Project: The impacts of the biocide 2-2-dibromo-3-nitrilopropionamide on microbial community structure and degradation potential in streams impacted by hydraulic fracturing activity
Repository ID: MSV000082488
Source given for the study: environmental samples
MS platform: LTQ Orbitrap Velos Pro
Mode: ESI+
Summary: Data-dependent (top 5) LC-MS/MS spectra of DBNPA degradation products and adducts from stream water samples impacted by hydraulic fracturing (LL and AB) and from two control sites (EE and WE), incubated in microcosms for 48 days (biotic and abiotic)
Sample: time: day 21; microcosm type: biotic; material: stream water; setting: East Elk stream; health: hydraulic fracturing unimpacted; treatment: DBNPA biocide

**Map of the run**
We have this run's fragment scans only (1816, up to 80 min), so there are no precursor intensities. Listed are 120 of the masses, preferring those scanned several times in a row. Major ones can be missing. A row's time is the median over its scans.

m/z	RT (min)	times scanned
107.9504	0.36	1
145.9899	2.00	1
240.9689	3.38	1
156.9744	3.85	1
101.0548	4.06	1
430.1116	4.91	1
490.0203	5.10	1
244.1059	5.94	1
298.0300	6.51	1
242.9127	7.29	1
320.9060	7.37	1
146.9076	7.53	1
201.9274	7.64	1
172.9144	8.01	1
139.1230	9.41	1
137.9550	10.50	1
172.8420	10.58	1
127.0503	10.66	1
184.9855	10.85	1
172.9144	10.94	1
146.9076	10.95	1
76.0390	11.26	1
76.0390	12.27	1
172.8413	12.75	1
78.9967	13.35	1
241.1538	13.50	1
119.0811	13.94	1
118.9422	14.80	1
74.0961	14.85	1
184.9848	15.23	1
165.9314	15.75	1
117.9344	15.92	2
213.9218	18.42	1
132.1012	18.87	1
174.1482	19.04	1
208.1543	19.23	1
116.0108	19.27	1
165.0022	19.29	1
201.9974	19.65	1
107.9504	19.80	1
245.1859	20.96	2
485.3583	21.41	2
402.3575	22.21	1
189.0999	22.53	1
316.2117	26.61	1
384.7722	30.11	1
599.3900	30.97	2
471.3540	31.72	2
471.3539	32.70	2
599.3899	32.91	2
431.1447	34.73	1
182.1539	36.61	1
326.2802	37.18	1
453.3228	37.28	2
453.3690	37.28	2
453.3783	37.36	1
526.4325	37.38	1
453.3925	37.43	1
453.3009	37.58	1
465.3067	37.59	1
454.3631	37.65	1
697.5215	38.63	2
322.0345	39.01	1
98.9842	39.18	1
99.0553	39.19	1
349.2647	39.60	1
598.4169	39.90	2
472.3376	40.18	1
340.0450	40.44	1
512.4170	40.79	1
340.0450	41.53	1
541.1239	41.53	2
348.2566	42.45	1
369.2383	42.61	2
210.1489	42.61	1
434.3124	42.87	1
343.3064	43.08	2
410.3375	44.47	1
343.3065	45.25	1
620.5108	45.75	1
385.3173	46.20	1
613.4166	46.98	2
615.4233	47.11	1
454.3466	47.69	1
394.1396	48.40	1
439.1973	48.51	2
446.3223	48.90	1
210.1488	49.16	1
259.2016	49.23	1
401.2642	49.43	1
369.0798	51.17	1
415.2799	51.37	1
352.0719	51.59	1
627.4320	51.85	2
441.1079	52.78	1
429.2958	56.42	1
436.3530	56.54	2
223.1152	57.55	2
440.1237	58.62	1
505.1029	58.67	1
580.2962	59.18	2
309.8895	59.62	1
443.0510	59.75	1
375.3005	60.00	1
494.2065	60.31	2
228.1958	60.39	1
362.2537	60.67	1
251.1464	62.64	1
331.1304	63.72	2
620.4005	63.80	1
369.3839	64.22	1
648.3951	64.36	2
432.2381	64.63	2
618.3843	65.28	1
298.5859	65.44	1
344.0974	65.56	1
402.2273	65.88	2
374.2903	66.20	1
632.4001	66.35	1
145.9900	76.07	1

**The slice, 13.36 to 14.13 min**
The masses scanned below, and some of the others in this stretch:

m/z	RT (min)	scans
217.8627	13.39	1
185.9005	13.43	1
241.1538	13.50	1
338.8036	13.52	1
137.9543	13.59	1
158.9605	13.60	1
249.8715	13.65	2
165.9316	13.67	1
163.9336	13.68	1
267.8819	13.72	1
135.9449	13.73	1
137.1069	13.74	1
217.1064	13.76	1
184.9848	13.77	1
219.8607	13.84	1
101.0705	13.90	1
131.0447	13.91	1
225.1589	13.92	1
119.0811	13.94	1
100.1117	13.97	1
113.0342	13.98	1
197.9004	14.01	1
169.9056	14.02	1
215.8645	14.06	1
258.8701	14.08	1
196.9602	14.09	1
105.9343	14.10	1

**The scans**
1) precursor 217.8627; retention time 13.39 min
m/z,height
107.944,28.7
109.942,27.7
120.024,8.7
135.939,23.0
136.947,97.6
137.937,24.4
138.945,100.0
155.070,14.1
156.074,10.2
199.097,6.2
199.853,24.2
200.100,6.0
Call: Reads as inorganic or metal-containing ion. (p = 0.80)

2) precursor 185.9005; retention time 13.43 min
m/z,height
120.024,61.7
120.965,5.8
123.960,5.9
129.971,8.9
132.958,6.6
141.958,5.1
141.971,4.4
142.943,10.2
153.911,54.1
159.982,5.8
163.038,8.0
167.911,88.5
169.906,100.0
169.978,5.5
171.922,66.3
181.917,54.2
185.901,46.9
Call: Reads as inorganic or metal-containing ion. (p = 0.80)

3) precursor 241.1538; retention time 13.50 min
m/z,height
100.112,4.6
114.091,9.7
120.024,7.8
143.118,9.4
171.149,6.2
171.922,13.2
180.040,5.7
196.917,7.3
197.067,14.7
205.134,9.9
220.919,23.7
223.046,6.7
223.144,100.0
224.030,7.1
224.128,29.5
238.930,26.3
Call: Mass differences fit NH3 to 224.128, H2O to 223.144. Ion C12H21N2O3+, likely [M+H]+ of C12H20N2O3; structure open. A better scan would help confirm this. (p = 0.81)

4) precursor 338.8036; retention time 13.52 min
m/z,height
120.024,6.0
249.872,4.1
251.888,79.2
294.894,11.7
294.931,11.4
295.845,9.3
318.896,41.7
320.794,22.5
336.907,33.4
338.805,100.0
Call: Reads as inorganic or metal-containing ion. (p = 0.80)

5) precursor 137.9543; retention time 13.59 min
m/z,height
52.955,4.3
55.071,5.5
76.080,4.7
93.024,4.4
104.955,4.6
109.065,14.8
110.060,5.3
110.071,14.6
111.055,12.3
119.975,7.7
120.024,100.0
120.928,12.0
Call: Mass differences fit NH3 to 120.928. Tentative composition C2H5BrNO+. Much of the strong signal is not assigned to this ion.

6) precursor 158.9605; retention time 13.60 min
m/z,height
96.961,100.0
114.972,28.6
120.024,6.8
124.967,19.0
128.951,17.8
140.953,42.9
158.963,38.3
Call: Reads as inorganic or metal-containing ion. (p = 0.80)

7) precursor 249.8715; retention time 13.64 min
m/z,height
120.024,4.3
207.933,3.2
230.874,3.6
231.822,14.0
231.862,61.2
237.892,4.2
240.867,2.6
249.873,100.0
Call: Reads as inorganic or metal-containing ion. (p = 0.80)

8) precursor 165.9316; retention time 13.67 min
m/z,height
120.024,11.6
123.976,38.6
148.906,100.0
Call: Mass differences fit NH3 to 148.906. Tentative composition C3H5BrNS+. (p = 0.54)

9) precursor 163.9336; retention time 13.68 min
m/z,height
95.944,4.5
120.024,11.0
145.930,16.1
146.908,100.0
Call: Mass differences fit NH3 to 146.908. Tentative composition C3H3BrNO2+. (p = 0.75)

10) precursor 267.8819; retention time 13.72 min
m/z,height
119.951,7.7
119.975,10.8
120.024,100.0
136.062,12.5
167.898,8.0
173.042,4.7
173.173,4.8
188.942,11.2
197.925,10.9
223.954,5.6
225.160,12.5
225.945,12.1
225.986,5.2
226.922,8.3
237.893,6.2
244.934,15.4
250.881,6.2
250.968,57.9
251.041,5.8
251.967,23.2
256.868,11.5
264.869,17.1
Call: Reads as inorganic or metal-containing ion. (p = 0.80)

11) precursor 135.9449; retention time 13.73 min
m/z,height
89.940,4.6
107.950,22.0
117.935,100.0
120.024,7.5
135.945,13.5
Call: Reads as inorganic or metal-containing ion. (p = 0.80)

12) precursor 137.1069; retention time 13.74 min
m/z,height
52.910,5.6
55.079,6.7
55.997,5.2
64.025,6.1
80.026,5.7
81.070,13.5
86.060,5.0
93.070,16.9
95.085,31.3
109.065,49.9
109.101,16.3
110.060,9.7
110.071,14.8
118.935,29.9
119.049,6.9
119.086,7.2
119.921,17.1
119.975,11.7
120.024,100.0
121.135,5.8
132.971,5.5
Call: Tentative composition C8H13N2+. Much of the strong signal is not assigned to this ion.

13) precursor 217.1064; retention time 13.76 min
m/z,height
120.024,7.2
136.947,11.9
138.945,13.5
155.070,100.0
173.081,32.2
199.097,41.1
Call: Mass differences fit H2O to 199.097. Tentative composition C10H17O5+. This spectrum alone may not be enough to confirm it. (p = 0.76).
Possible structures (probability): bis(2-hydroxyethyl) hexanedioate, O=C(CCCCC(=O)OCCO)OCCO as [M+H-H2O]+: 10%; Lactone G (AA-DEG), O=C1CCCCC(=O)OCCOCCO1 as [M+H]+: 10%; 6-[2-(2-hydroxyethoxy)ethoxy]-6-oxohexanoic acid, O=C(O)CCCCC(=O)OCCOCCO as [M+H-H2O]+: 7%; none of these: 73%

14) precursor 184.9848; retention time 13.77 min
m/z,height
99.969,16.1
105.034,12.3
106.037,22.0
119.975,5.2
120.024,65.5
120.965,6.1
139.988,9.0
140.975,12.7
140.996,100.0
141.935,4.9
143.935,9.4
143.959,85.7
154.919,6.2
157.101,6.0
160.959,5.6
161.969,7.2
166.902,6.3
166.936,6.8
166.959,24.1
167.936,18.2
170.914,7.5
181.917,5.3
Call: Reads as inorganic or metal-containing ion. (p = 0.80)

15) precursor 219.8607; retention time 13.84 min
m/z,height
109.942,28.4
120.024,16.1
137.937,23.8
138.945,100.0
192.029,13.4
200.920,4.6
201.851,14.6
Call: Reads as inorganic or metal-containing ion. (p = 0.80)

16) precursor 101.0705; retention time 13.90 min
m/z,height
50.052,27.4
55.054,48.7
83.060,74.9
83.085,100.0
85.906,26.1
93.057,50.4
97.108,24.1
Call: Mass differences fit H2O to 83.060. Ion C4H9N2O+, likely [M+H]+ of C4H8N2O; structure open. Much of the strong signal is not assigned to this ion.

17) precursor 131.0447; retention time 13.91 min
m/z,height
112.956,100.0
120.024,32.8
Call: Tentative composition C4H7N2O3+. This ion alone may not settle the call. Much of the strong signal is not assigned to this ion.

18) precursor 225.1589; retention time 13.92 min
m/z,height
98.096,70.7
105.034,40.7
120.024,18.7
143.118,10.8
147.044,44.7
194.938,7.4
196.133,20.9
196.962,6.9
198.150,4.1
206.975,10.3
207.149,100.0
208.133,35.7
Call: Ion C12H21N2O2+, likely [M+H]+ of C12H20N2O2; structure open. (p = 0.91)

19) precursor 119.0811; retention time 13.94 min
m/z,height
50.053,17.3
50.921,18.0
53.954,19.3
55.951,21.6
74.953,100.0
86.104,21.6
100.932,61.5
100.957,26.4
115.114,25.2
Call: Tentative composition C4H11N2O2+. Much of the strong signal is not assigned to this ion.

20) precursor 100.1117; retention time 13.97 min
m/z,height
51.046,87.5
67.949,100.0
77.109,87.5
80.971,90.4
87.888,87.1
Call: Tentative composition C6H14N+. Much of the strong signal is not assigned to this ion.

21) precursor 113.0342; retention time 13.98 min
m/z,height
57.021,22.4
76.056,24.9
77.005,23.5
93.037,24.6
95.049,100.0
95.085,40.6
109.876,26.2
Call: Ion C4H5N2O2+, likely [M+H]+ of C4H4N2O2; structure open. Much of the strong signal is not assigned to this ion.

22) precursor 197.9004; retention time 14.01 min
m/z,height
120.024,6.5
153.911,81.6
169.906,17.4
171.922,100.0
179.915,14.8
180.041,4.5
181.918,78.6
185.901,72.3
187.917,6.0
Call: Reads as inorganic or metal-containing ion. (p = 0.80)

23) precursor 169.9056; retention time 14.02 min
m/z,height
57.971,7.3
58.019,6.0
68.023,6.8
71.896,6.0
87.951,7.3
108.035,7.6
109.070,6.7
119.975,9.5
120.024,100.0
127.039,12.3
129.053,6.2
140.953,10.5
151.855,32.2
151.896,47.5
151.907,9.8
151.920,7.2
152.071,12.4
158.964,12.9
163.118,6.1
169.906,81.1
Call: Reads as inorganic or metal-containing ion. (p = 0.80)

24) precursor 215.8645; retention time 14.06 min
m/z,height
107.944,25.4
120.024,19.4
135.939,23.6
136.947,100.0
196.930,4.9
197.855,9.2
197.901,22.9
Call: Reads as inorganic or metal-containing ion. (p = 0.80)

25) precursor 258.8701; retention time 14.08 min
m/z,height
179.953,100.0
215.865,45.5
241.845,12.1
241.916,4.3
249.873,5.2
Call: Reads as inorganic or metal-containing ion. (p = 0.80)

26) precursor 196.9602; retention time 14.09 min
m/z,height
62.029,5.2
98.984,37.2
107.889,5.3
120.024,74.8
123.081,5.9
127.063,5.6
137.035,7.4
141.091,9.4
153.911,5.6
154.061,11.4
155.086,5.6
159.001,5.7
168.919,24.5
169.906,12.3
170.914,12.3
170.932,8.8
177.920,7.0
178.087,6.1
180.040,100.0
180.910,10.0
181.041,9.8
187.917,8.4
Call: Mass differences fit H3PO4 to 98.984.

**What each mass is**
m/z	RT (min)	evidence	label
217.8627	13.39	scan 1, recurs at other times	probably an inorganic or metal-containing ion (perhaps background, or a peak's tail)
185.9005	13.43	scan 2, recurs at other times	probably an inorganic or metal-containing ion (perhaps background, or a peak's tail)
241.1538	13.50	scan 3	probably C12H20N2O3 [M+H]+
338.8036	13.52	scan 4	probably an inorganic or metal-containing ion
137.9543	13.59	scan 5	tentatively C2H5BrNO+ (the spectrum may be mixed)
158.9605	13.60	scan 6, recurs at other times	probably an inorganic or metal-containing ion (perhaps background, or a peak's tail)
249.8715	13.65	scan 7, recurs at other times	probably an inorganic or metal-containing ion (perhaps background, or a peak's tail)
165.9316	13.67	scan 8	tentatively C3H5BrNS+
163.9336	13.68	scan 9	tentatively C3H3BrNO2+
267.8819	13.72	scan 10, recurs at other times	probably an inorganic or metal-containing ion (perhaps background, or a peak's tail)
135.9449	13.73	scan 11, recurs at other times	probably an inorganic or metal-containing ion (perhaps background, or a peak's tail)
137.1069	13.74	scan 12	tentatively C8H13N2+ (the spectrum may be mixed)
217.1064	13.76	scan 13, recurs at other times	tentatively C10H17O5+ (perhaps background, or a peak's tail)
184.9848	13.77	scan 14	probably an inorganic or metal-containing ion
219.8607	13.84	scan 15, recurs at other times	probably an inorganic or metal-containing ion (perhaps background, or a peak's tail)
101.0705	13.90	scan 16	probably C4H8N2O [M+H]+ (the spectrum may be mixed)
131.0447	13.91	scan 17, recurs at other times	tentatively C4H7N2O3+ (the spectrum may be mixed) (perhaps background, or a peak's tail)
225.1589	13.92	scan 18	probably C12H20N2O2 [M+H]+
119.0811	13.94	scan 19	tentatively C4H11N2O2+ (the spectrum may be mixed)
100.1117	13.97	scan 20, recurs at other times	tentatively C6H14N+ (the spectrum may be mixed) (perhaps background, or a peak's tail)
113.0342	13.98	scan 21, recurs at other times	probably C4H4N2O2 [M+H]+ (the spectrum may be mixed) (perhaps background, or a peak's tail)
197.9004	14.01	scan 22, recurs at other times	probably an inorganic or metal-containing ion (perhaps background, or a peak's tail)
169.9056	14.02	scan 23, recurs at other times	probably an inorganic or metal-containing ion (perhaps background, or a peak's tail)
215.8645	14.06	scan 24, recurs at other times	probably an inorganic or metal-containing ion (perhaps background, or a peak's tail)
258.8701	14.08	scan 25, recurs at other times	probably an inorganic or metal-containing ion (perhaps background, or a peak's tail)
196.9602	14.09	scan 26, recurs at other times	unassigned (perhaps background, or a peak's tail)
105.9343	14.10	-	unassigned